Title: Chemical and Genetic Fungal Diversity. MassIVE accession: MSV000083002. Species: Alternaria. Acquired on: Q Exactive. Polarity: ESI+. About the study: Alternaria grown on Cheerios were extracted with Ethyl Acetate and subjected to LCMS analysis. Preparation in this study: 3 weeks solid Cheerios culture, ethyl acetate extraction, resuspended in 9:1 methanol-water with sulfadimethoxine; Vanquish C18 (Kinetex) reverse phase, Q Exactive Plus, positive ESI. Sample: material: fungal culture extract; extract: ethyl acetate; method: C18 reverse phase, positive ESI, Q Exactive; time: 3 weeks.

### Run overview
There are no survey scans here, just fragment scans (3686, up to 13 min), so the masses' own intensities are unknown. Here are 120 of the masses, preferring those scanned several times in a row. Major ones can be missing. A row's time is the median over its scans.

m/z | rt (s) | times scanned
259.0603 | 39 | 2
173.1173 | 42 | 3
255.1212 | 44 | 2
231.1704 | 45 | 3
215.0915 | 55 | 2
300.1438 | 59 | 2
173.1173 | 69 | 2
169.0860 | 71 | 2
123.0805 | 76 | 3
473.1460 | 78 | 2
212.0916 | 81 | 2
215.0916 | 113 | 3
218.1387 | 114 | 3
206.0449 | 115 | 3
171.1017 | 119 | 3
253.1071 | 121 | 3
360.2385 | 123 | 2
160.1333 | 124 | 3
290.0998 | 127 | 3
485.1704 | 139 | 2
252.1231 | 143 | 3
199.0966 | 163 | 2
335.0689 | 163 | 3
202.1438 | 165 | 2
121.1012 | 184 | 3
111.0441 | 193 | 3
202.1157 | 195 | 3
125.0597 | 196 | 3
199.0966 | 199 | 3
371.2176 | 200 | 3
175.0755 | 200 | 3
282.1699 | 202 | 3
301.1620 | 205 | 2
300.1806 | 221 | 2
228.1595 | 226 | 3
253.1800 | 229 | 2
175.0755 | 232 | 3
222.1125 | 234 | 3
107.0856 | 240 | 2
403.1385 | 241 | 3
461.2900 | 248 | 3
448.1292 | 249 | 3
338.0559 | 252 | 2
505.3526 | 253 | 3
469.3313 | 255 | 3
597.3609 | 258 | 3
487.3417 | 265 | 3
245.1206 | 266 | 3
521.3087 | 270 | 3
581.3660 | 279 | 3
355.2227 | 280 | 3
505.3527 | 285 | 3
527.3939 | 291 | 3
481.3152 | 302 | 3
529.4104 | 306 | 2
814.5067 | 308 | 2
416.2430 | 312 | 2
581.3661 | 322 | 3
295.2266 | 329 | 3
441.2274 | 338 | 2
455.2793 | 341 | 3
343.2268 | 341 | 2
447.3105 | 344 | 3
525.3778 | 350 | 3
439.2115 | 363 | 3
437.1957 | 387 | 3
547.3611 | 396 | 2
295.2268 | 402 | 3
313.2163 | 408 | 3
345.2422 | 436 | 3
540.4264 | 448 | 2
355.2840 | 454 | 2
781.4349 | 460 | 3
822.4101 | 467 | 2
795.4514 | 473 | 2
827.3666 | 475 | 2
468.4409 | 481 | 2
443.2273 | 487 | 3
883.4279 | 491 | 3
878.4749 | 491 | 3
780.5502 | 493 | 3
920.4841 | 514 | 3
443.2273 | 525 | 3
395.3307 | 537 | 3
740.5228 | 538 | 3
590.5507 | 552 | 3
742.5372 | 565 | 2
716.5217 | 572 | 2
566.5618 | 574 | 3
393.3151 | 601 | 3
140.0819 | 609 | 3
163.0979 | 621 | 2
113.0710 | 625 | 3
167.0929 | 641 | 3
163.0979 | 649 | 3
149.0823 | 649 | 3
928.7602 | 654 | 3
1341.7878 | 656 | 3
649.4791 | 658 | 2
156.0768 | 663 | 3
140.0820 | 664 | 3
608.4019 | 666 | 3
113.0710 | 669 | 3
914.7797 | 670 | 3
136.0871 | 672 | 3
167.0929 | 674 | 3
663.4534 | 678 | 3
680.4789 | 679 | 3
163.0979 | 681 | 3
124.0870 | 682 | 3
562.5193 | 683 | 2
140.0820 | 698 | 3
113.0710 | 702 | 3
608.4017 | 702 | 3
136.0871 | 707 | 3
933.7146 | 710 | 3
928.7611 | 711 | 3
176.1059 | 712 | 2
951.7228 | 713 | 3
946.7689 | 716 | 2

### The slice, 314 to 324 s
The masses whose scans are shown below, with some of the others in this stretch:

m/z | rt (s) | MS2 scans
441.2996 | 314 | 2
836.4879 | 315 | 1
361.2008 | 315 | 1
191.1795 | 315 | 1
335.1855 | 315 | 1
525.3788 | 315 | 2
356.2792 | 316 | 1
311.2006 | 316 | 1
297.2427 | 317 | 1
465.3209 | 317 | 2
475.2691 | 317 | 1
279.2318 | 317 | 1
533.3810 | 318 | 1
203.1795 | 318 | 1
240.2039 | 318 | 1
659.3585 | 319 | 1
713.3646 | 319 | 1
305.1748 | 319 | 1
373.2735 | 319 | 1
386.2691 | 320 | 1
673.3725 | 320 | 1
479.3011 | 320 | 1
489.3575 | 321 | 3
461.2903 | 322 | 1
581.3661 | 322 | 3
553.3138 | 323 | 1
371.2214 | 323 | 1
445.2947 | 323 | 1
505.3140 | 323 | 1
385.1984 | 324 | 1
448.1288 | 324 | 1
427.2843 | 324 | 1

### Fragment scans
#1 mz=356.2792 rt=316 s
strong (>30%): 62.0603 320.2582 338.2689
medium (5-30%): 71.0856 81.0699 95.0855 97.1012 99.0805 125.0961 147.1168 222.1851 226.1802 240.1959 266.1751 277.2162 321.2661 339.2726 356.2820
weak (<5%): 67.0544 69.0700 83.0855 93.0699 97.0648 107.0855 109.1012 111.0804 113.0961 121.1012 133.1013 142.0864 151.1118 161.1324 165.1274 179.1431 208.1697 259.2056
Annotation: Ion C20H38NO4+, likely [M+H]+ of C20H37NO4; structure open. Confidence 0.87. Likely class: Organonitrogen compounds.
Fragment ions: m/z 62.0603 C2H8NO+; m/z 71.0856 C5H11+; m/z 81.0699 C6H9+; m/z 83.0855 C6H11+; m/z 93.0699 C7H9+; m/z 95.0855 C7H11+; m/z 97.0648 C6H9O+; m/z 97.1012 C7H13+; m/z 99.0805 C6H11O+; m/z 107.0855 C8H11+; m/z 109.1012 C8H13+; m/z 111.0804 C7H11O+; m/z 125.0961 C8H13O+; m/z 133.1013 C10H13+; m/z 142.0864 C7H12NO2+; m/z 147.1168 C11H15+; m/z 165.1274 C11H17O+ (loss of C9H21NO3); m/z 179.1431 C12H19O+ (loss of C8H19NO3); m/z 208.1697 C13H22NO+ (loss of C7H16O3); m/z 222.1851 C14H24NO+ (loss of C6H14O3); m/z 226.1802 C13H24NO2+ (loss of C7H14O2); m/z 240.1959 C14H26NO2+ (loss of C6H12O2); m/z 277.2162 C18H29O2+; m/z 320.2582 C20H34NO2+ (loss of 2 H2O); m/z 321.2661 C20H35NO2+•; m/z 338.2689 C20H36NO3+ (loss of H2O); m/z 356.2820 precursor

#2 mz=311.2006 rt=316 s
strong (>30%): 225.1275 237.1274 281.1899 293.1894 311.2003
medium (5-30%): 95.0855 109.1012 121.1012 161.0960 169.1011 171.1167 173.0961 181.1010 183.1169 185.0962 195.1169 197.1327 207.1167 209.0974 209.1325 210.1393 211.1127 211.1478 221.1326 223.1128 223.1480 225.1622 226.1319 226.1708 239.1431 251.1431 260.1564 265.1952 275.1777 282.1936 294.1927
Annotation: Ion formula C21H27O2+; adduct and structure open. Confidence 0.97.
Fragment ions: m/z 95.0855 C7H11+; m/z 109.1012 C8H13+; m/z 161.0960 C11H13O+ (loss of C10H14O); m/z 169.1011 C13H13+ (loss of C8H14O2); m/z 171.1167 C13H15+ (loss of C8H12O2); m/z 173.0961 C12H13O+ (loss of C9H14O); m/z 181.1010 C14H13+ (loss of C7H14O2); m/z 183.1169 C14H15+ (loss of C7H12O2); m/z 185.0962 C13H13O+ (loss of C8H14O); m/z 195.1169 C15H15+ (loss of C6H12O2); m/z 197.1327 C15H17+ (loss of C6H10O2); m/z 207.1167 C16H15+ (loss of C5H12O2); m/z 209.1325 C16H17+ (loss of C5H10O2); m/z 211.1127 C15H15O+ (loss of C6H12O); m/z 211.1478 C16H19+ (loss of C5H8O2); m/z 221.1326 C17H17+ (loss of C4H10O2); m/z 223.1128 C16H15O+ (loss of C5H12O); m/z 223.1480 C17H19+ (loss of C4H8O2); m/z 225.1275 C16H17O+ (loss of C5H10O); m/z 226.1708 C17H22+•; m/z 237.1274 C17H17O+ (loss of C4H10O); m/z 239.1431 C17H19O+ (loss of C4H8O); m/z 251.1431 C18H19O+ (loss of C3H8O); m/z 265.1952 C20H25+ (loss of CH2O2); m/z 281.1899 C20H25O+ (loss of CH2O); m/z 293.1894 C21H25O+ (loss of H2O); m/z 311.2003 precursor

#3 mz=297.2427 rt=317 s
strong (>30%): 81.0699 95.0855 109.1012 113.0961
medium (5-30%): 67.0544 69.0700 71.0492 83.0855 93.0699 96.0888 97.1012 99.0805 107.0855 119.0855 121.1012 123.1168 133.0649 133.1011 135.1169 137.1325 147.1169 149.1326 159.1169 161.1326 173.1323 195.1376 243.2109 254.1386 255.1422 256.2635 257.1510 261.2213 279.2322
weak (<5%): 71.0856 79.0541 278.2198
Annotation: Ion formula C18H33O3+; adduct and structure open. Confidence 1.00.
Fragment ions: m/z 67.0544 C5H7+; m/z 69.0700 C5H9+; m/z 71.0492 C4H7O+; m/z 71.0856 C5H11+; m/z 79.0541 C6H7+; m/z 81.0699 C6H9+; m/z 83.0855 C6H11+; m/z 93.0699 C7H9+; m/z 95.0855 C7H11+; m/z 97.1012 C7H13+; m/z 99.0805 C6H11O+ (loss of C12H22O2); m/z 107.0855 C8H11+ (loss of C10H22O3); m/z 109.1012 C8H13+ (loss of C10H20O3); m/z 113.0961 C7H13O+ (loss of C11H20O2); m/z 119.0855 C9H11+; m/z 123.1168 C9H15+ (loss of C9H18O3); m/z 133.0649 C9H9O+; m/z 133.1011 C10H13+; m/z 135.1169 C10H15+ (loss of C8H18O3); m/z 137.1325 C10H17+ (loss of C8H16O3); m/z 147.1169 C11H15+; m/z 149.1326 C11H17+ (loss of C7H16O3); m/z 159.1169 C12H15+; m/z 161.1326 C12H17+; m/z 195.1376 C12H19O2+ (loss of C6H14O); m/z 243.2109 C18H27+ (loss of 3 H2O); m/z 261.2213 C18H29O+ (loss of 2 H2O); m/z 279.2322 C18H31O2+ (loss of H2O)

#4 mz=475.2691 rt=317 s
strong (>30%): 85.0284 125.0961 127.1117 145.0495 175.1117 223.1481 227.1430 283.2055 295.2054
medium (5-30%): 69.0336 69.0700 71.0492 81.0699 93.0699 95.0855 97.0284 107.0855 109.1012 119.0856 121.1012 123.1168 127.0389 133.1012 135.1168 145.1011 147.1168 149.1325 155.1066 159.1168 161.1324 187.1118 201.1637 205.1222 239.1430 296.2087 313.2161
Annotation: Ion formula C27H39O7+; adduct and structure open. Confidence 0.94.
Fragment ions: m/z 69.0336 C4H5O+; m/z 69.0700 C5H9+; m/z 71.0492 C4H7O+; m/z 81.0699 C6H9+; m/z 85.0284 C4H5O2+; m/z 93.0699 C7H9+; m/z 95.0855 C7H11+; m/z 97.0284 C5H5O2+; m/z 107.0855 C8H11+; m/z 109.1012 C8H13+; m/z 119.0856 C9H11+; m/z 123.1168 C9H15+; m/z 125.0961 C8H13O+; m/z 127.0389 C6H7O3+; m/z 127.1117 C8H15O+; m/z 133.1012 C10H13+; m/z 135.1168 C10H15+; m/z 145.0495 C6H9O4+; m/z 145.1011 C11H13+; m/z 147.1168 C11H15+; m/z 149.1325 C11H17+; m/z 155.1066 C9H15O2+; m/z 159.1168 C12H15+; m/z 161.1324 C12H17+; m/z 175.1117 C12H15O+; m/z 187.1118 C13H15O+; m/z 201.1637 C15H21+; m/z 205.1222 C13H17O2+; m/z 223.1481 C17H19+; m/z 227.1430 C16H19O+; m/z 239.1430 C17H19O+; m/z 283.2055 C20H27O+ (loss of C7H12O6); m/z 295.2054 C21H27O+ (loss of C6H12O6); m/z 313.2161 C21H29O2+ (loss of C6H10O5)

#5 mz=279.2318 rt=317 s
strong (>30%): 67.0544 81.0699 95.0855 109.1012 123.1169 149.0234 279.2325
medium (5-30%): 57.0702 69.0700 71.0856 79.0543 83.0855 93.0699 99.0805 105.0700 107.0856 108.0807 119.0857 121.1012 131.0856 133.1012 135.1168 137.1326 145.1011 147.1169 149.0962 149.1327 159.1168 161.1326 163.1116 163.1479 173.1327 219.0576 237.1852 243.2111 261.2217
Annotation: Ion formula C18H31O2+; adduct and structure open. Confidence 1.00. Likely class: Fatty Acyls.
Fragment ions: m/z 57.0702 C4H9+; m/z 67.0544 C5H7+; m/z 69.0700 C5H9+; m/z 71.0856 C5H11+; m/z 79.0543 C6H7+; m/z 81.0699 C6H9+ (loss of C12H22O2); m/z 83.0855 C6H11+ (loss of C12H20O2); m/z 93.0699 C7H9+ (loss of C11H22O2); m/z 95.0855 C7H11+ (loss of C11H20O2); m/z 99.0805 C6H11O+ (loss of C12H20O); m/z 105.0700 C8H9+ (loss of C10H22O2); m/z 107.0856 C8H11+ (loss of C10H20O2); m/z 109.1012 C8H13+ (loss of C10H18O2); m/z 119.0857 C9H11+ (loss of C9H20O2); m/z 123.1169 C9H15+ (loss of C9H16O2); m/z 131.0856 C10H11+; m/z 133.1012 C10H13+ (loss of C8H18O2); m/z 135.1168 C10H15+ (loss of C8H16O2); m/z 137.1326 C10H17+ (loss of C8H14O2); m/z 145.1011 C11H13+; m/z 147.1169 C11H15+ (loss of C7H16O2); m/z 149.0962 C10H13O+ (loss of C8H18O); m/z 149.1327 C11H17+ (loss of C7H14O2); m/z 161.1326 C12H17+ (loss of C6H14O2); m/z 163.1116 C11H15O+ (loss of C7H16O); m/z 163.1479 C12H19+ (loss of C6H12O2); m/z 237.1852 C15H25O2+ (loss of C3H6); m/z 243.2111 C18H27+ (loss of 2 H2O); m/z 261.2217 C18H29O+ (loss of H2O); m/z 279.2325 precursor

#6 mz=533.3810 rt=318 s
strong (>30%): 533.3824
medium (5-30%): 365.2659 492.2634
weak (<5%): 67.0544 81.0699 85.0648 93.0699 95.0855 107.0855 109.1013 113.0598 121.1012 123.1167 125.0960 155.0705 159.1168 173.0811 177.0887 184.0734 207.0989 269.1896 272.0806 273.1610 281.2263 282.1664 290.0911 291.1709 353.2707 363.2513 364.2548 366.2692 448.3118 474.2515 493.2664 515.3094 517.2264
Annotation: Ion formula probably C30H54NaO6+. This ion alone may not settle the call. Confidence 0.63.
Fragment ions: m/z 67.0544 C5H7+; m/z 81.0699 C6H9+; m/z 85.0648 C5H9O+; m/z 93.0699 C7H9+; m/z 95.0855 C7H11+; m/z 107.0855 C8H11+; m/z 109.1013 C8H13+; m/z 113.0598 C6H9O2+; m/z 123.1167 C9H15+; m/z 125.0960 C8H13O+; m/z 155.0705 C8H11O3+; m/z 159.1168 C12H15+; m/z 173.0811 C8H13O4+; m/z 177.0887 C9H14NaO2+; m/z 207.0989 C10H16NaO3+; m/z 269.1896 C19H25O+; m/z 281.2263 C21H29+; m/z 363.2513 C20H36NaO4+ (loss of C10H18O2); m/z 365.2659 C20H38NaO4+ (loss of C10H16O2); m/z 533.3824 precursor

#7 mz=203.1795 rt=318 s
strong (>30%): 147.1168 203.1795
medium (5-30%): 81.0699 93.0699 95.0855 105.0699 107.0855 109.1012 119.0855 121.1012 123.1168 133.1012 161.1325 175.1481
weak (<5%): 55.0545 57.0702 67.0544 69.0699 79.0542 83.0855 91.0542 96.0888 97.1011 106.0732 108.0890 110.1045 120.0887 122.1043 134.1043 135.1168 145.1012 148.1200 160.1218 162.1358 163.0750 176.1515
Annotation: Ion formula C15H23+; adduct and structure open. Confidence 1.00.
Fragment ions: m/z 55.0545 C4H7+ (loss of C11H16); m/z 67.0544 C5H7+ (loss of C10H16); m/z 69.0699 C5H9+ (loss of C10H14); m/z 81.0699 C6H9+ (loss of C9H14); m/z 83.0855 C6H11+ (loss of C9H12); m/z 91.0542 C7H7+ (loss of C8H16); m/z 93.0699 C7H9+ (loss of C8H14); m/z 95.0855 C7H11+ (loss of C8H12); m/z 105.0699 C8H9+ (loss of C7H14); m/z 107.0855 C8H11+ (loss of C7H12); m/z 109.1012 C8H13+ (loss of C7H10); m/z 119.0855 C9H11+ (loss of C6H12); m/z 123.1168 C9H15+ (loss of C6H8); m/z 133.1012 C10H13+ (loss of C5H10); m/z 135.1168 C10H15+ (loss of C5H8); m/z 147.1168 C11H15+ (loss of C4H8); m/z 161.1325 C12H17+ (loss of C3H6); m/z 175.1481 C13H19+ (loss of C2H4); m/z 203.1795 precursor

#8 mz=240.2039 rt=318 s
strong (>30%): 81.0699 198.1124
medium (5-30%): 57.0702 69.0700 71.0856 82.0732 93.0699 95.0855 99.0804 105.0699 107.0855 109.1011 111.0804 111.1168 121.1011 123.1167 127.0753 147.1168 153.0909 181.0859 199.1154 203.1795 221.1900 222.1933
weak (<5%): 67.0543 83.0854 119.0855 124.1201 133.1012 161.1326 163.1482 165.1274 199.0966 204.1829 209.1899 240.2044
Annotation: Ion C15H27O2+, likely [M+H]+ of C15H26O2; structure open. The selected precursor is its M+1 isotope peak. Confidence 0.72.

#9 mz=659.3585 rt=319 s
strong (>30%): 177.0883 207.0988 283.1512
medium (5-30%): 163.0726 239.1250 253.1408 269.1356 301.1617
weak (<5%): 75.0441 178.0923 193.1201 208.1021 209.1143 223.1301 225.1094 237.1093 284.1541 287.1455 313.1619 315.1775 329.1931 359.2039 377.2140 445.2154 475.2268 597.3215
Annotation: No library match. Ranked ion formulas (unconfirmed): C35H56NaO8S+, score 0.19.

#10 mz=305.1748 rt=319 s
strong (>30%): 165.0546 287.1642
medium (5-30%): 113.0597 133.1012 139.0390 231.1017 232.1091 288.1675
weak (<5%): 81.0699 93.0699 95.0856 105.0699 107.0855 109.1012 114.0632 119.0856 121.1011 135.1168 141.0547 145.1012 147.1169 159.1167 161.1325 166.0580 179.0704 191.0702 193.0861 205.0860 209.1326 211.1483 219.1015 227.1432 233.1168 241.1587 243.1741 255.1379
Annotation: Ion formula C18H25O4+; adduct and structure open. Confidence 1.00.
Fragment ions: m/z 81.0699 C6H9+; m/z 93.0699 C7H9+; m/z 113.0597 C6H9O2+ (loss of C12H16O2); m/z 133.1012 C10H13+ (loss of C8H12O4); m/z 135.1168 C10H15+ (loss of C8H10O4); m/z 139.0390 C7H7O3+ (loss of C11H18O); m/z 161.1325 C12H17+ (loss of C6H8O4); m/z 165.0546 C9H9O3+ (loss of C9H16O); m/z 205.0860 C12H13O3+ (loss of C6H12O); m/z 231.1017 C14H15O3+ (loss of C4H10O); m/z 287.1642 C18H23O3+ (loss of H2O)

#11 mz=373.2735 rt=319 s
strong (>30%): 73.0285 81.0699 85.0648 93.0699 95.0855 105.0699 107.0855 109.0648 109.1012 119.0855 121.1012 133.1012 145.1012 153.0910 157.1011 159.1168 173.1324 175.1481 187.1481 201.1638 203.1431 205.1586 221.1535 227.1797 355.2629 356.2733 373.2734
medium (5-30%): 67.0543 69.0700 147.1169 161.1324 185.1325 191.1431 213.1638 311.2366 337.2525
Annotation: Ion formula C24H37O3+; adduct and structure open. Confidence 0.99.
Fragment ions: m/z 67.0543 C5H7+; m/z 69.0700 C5H9+; m/z 73.0285 C3H5O2+; m/z 81.0699 C6H9+; m/z 85.0648 C5H9O+; m/z 93.0699 C7H9+; m/z 95.0855 C7H11+; m/z 105.0699 C8H9+; m/z 107.0855 C8H11+; m/z 109.0648 C7H9O+; m/z 109.1012 C8H13+; m/z 119.0855 C9H11+; m/z 133.1012 C10H13+; m/z 145.1012 C11H13+; m/z 147.1169 C11H15+; m/z 153.0910 C9H13O2+; m/z 157.1011 C12H13+; m/z 159.1168 C12H15+; m/z 161.1324 C12H17+; m/z 173.1324 C13H17+; m/z 175.1481 C13H19+ (loss of C11H18O3); m/z 185.1325 C14H17+ (loss of C10H20O3); m/z 187.1481 C14H19+ (loss of C10H18O3); m/z 191.1431 C13H19O+ (loss of C11H18O2); m/z 201.1638 C15H21+ (loss of C9H16O3); m/z 203.1431 C14H19O+ (loss of C10H18O2); m/z 205.1586 C14H21O+ (loss of C10H16O2); m/z 213.1638 C16H21+ (loss of C8H16O3); m/z 221.1535 C14H21O2+ (loss of C10H16O); m/z 227.1797 C17H23+ (loss of C7H14O3); m/z 311.2366 C22H31O+ (loss of C2H6O2); m/z 337.2525 C24H33O+ (loss of 2 H2O); m/z 355.2629 C24H35O2+ (loss of H2O); m/z 373.2734 precursor

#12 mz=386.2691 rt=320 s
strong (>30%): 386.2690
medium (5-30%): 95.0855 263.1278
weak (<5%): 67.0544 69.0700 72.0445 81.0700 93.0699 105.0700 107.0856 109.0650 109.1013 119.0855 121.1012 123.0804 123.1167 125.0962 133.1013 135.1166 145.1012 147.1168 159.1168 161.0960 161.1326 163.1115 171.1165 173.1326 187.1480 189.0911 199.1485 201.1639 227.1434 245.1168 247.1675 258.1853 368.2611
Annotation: Ion formula probably C24H36NO3+. Confidence 0.83.
Fragment ions: m/z 67.0544 C5H7+; m/z 69.0700 C5H9+; m/z 72.0445 C3H6NO+; m/z 81.0700 C6H9+; m/z 93.0699 C7H9+; m/z 95.0855 C7H11+; m/z 105.0700 C8H9+; m/z 107.0856 C8H11+; m/z 109.0650 C7H9O+; m/z 109.1013 C8H13+; m/z 119.0855 C9H11+; m/z 123.0804 C8H11O+; m/z 123.1167 C9H15+; m/z 125.0962 C8H13O+; m/z 133.1013 C10H13+; m/z 135.1166 C10H15+; m/z 145.1012 C11H13+; m/z 147.1168 C11H15+; m/z 159.1168 C12H15+; m/z 161.0960 C11H13O+; m/z 161.1326 C12H17+; m/z 163.1115 C11H15O+; m/z 171.1165 C13H15+; m/z 173.1326 C13H17+; m/z 187.1480 C14H19+ (loss of C10H17NO3); m/z 189.0911 C12H13O2+ (loss of C12H23NO); m/z 199.1485 C15H19+ (loss of C9H17NO3); m/z 201.1639 C15H21+ (loss of C9H15NO3); m/z 227.1434 C16H19O+ (loss of C8H17NO2); m/z 245.1168 C15H17O3+ (loss of C9H19N); m/z 258.1853 C17H24NO+ (loss of C7H12O2); m/z 386.2690 precursor
Ranked candidates for C24H35NO3 [M+H]+: CC(=O)OC1CCC2(C)C(=CCC3C2CCC2(C)C(C(C)N=O)=C(C)CC32)C1, p=0.05; CC12CCC3C(CC=C4CC(O)CCC43C)C1CC(=CN1CCOCC1)C2=O, p=0.04; Ovatine, C=C1C2CCC3C(CCC4C5(C)CCCC43C3OCCN3C5)(C2)C1OC(C)=O, p=0.03; not listed, p=0.88

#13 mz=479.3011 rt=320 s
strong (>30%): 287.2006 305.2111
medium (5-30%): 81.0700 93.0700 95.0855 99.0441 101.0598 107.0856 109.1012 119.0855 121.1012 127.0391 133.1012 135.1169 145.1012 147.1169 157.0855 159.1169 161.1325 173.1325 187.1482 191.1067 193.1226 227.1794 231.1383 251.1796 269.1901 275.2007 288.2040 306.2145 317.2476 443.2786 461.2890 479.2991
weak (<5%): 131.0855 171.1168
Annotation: Ion formula C27H43O7+; adduct and structure open. Confidence 1.00. Likely class: Steroids and steroid derivatives.
Fragment ions: m/z 81.0700 C6H9+; m/z 93.0700 C7H9+; m/z 95.0855 C7H11+; m/z 99.0441 C5H7O2+; m/z 101.0598 C5H9O2+; m/z 107.0856 C8H11+; m/z 109.1012 C8H13+; m/z 119.0855 C9H11+; m/z 127.0391 C6H7O3+; m/z 131.0855 C10H11+; m/z 133.1012 C10H13+; m/z 135.1169 C10H15+; m/z 145.1012 C11H13+; m/z 147.1169 C11H15+; m/z 157.0855 C8H13O3+; m/z 159.1169 C12H15+; m/z 161.1325 C12H17+; m/z 171.1168 C13H15+; m/z 173.1325 C13H17+; m/z 187.1482 C14H19+; m/z 191.1067 C12H15O2+; m/z 193.1226 C12H17O2+; m/z 227.1794 C17H23+; m/z 231.1383 C15H19O2+; m/z 251.1796 C19H23+; m/z 269.1901 C19H25O+; m/z 275.2007 C18H27O2+; m/z 287.2006 C19H27O2+ (loss of C8H16O5); m/z 305.2111 C19H29O3+ (loss of C8H14O4); m/z 317.2476 C21H33O2+ (loss of C6H10O5); m/z 443.2786 C27H39O5+ (loss of 2 H2O); m/z 461.2890 C27H41O6+ (loss of H2O); m/z 479.2991 precursor

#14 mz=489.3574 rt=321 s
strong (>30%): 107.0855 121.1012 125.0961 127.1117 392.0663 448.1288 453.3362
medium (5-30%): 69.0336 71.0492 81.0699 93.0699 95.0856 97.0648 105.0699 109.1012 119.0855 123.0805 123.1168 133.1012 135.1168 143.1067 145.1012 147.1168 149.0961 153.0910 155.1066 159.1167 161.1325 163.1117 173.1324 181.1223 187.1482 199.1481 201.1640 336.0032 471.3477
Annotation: Ion formula C30H49O5+; adduct and structure open. Confidence 0.99.
Fragment ions: m/z 69.0336 C4H5O+; m/z 71.0492 C4H7O+; m/z 81.0699 C6H9+; m/z 93.0699 C7H9+; m/z 95.0856 C7H11+; m/z 97.0648 C6H9O+; m/z 105.0699 C8H9+; m/z 107.0855 C8H11+; m/z 109.1012 C8H13+; m/z 119.0855 C9H11+; m/z 123.0805 C8H11O+; m/z 123.1168 C9H15+; m/z 125.0961 C8H13O+; m/z 127.1117 C8H15O+; m/z 133.1012 C10H13+; m/z 135.1168 C10H15+; m/z 143.1067 C8H15O2+; m/z 145.1012 C11H13+; m/z 147.1168 C11H15+; m/z 149.0961 C10H13O+; m/z 153.0910 C9H13O2+; m/z 155.1066 C9H15O2+; m/z 159.1167 C12H15+; m/z 161.1325 C12H17+; m/z 163.1117 C11H15O+; m/z 173.1324 C13H17+; m/z 181.1223 C11H17O2+; m/z 187.1482 C14H19+; m/z 199.1481 C15H19+; m/z 201.1640 C15H21+; m/z 453.3362 C30H45O3+ (loss of 2 H2O); m/z 471.3477 C30H47O4+ (loss of H2O)

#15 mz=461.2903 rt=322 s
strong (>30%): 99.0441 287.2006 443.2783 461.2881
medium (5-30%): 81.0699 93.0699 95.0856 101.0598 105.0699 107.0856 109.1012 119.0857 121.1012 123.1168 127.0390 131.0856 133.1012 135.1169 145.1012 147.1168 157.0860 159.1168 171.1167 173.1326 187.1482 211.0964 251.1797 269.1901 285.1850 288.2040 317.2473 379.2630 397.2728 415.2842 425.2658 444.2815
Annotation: Ion formula C27H41O6+; adduct and structure open. Confidence 1.00.
Fragment ions: m/z 81.0699 C6H9+; m/z 93.0699 C7H9+; m/z 95.0856 C7H11+; m/z 99.0441 C5H7O2+; m/z 101.0598 C5H9O2+; m/z 105.0699 C8H9+; m/z 107.0856 C8H11+; m/z 109.1012 C8H13+; m/z 119.0857 C9H11+; m/z 123.1168 C9H15+; m/z 127.0390 C6H7O3+; m/z 131.0856 C10H11+; m/z 133.1012 C10H13+; m/z 135.1169 C10H15+; m/z 145.1012 C11H13+; m/z 147.1168 C11H15+; m/z 157.0860 C8H13O3+; m/z 159.1168 C12H15+; m/z 171.1167 C13H15+; m/z 173.1326 C13H17+; m/z 187.1482 C14H19+; m/z 211.0964 C11H15O4+; m/z 251.1797 C19H23+; m/z 269.1901 C19H25O+ (loss of C8H16O5); m/z 285.1850 C19H25O2+ (loss of C8H16O4); m/z 287.2006 C19H27O2+ (loss of C8H14O4); m/z 317.2473 C21H33O2+ (loss of C6H8O4); m/z 379.2630 C26H35O2+; m/z 397.2728 C26H37O3+ (loss of CH2O2 + H2O); m/z 415.2842 C26H39O4+ (loss of CH2O2); m/z 443.2783 C27H39O5+ (loss of H2O); m/z 461.2881 precursor

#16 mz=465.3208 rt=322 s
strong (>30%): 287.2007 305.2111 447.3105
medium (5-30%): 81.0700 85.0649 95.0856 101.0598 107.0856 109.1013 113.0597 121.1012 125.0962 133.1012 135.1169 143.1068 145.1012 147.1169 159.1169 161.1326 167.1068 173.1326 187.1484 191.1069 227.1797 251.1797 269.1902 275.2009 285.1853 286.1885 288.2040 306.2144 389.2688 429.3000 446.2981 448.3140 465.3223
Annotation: Ion formula C27H45O6+; adduct and structure open. Confidence 1.00. Likely class: Steroids and steroid derivatives.
Fragment ions: m/z 81.0700 C6H9+; m/z 85.0649 C5H9O+; m/z 95.0856 C7H11+; m/z 101.0598 C5H9O2+; m/z 107.0856 C8H11+; m/z 109.1013 C8H13+; m/z 113.0597 C6H9O2+; m/z 125.0962 C8H13O+; m/z 133.1012 C10H13+; m/z 135.1169 C10H15+; m/z 143.1068 C8H15O2+; m/z 145.1012 C11H13+; m/z 147.1169 C11H15+; m/z 159.1169 C12H15+; m/z 161.1326 C12H17+; m/z 167.1068 C10H15O2+; m/z 173.1326 C13H17+; m/z 187.1484 C14H19+; m/z 191.1069 C12H15O2+; m/z 227.1797 C17H23+; m/z 251.1797 C19H23+; m/z 275.2009 C18H27O2+ (loss of C9H18O4); m/z 287.2007 C19H27O2+ (loss of C8H18O4); m/z 305.2111 C19H29O3+ (loss of C8H16O3); m/z 389.2688 C24H37O4+ (loss of C3H8O2); m/z 429.3000 C27H41O4+ (loss of 2 H2O); m/z 447.3105 C27H43O5+ (loss of H2O); m/z 465.3223 precursor

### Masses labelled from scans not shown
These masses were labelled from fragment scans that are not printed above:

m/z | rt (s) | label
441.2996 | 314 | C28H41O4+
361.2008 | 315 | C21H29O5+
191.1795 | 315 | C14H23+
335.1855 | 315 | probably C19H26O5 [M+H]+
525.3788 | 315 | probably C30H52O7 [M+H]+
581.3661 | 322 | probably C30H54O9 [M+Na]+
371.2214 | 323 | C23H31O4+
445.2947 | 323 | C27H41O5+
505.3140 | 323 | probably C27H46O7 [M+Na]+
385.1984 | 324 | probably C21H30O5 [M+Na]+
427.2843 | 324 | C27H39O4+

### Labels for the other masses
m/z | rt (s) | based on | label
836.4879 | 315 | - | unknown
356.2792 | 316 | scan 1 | probably C20H37NO4 [M+H]+
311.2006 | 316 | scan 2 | C21H27O2+
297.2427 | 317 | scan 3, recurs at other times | C18H33O3+ (perhaps background, or a peak's tail)
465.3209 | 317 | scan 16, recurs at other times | C27H45O6+ (perhaps background, or a peak's tail)
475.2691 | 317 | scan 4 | C27H39O7+
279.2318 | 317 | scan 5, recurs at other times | C18H31O2+ (perhaps background, or a peak's tail)
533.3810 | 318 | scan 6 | tentatively C30H54NaO6+
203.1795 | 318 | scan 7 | C15H23+
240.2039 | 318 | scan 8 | perhaps an isotope peak of C15H27O2+
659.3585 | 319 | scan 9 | unknown
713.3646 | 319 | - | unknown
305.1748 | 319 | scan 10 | C18H25O4+
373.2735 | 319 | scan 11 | C24H37O3+
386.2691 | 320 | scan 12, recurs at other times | tentatively C24H36NO3+ (perhaps background, or a peak's tail)
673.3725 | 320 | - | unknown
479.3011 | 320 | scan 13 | C27H43O7+
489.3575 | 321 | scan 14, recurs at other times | C30H49O5+ (perhaps background, or a peak's tail)
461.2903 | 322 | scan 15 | C27H41O6+
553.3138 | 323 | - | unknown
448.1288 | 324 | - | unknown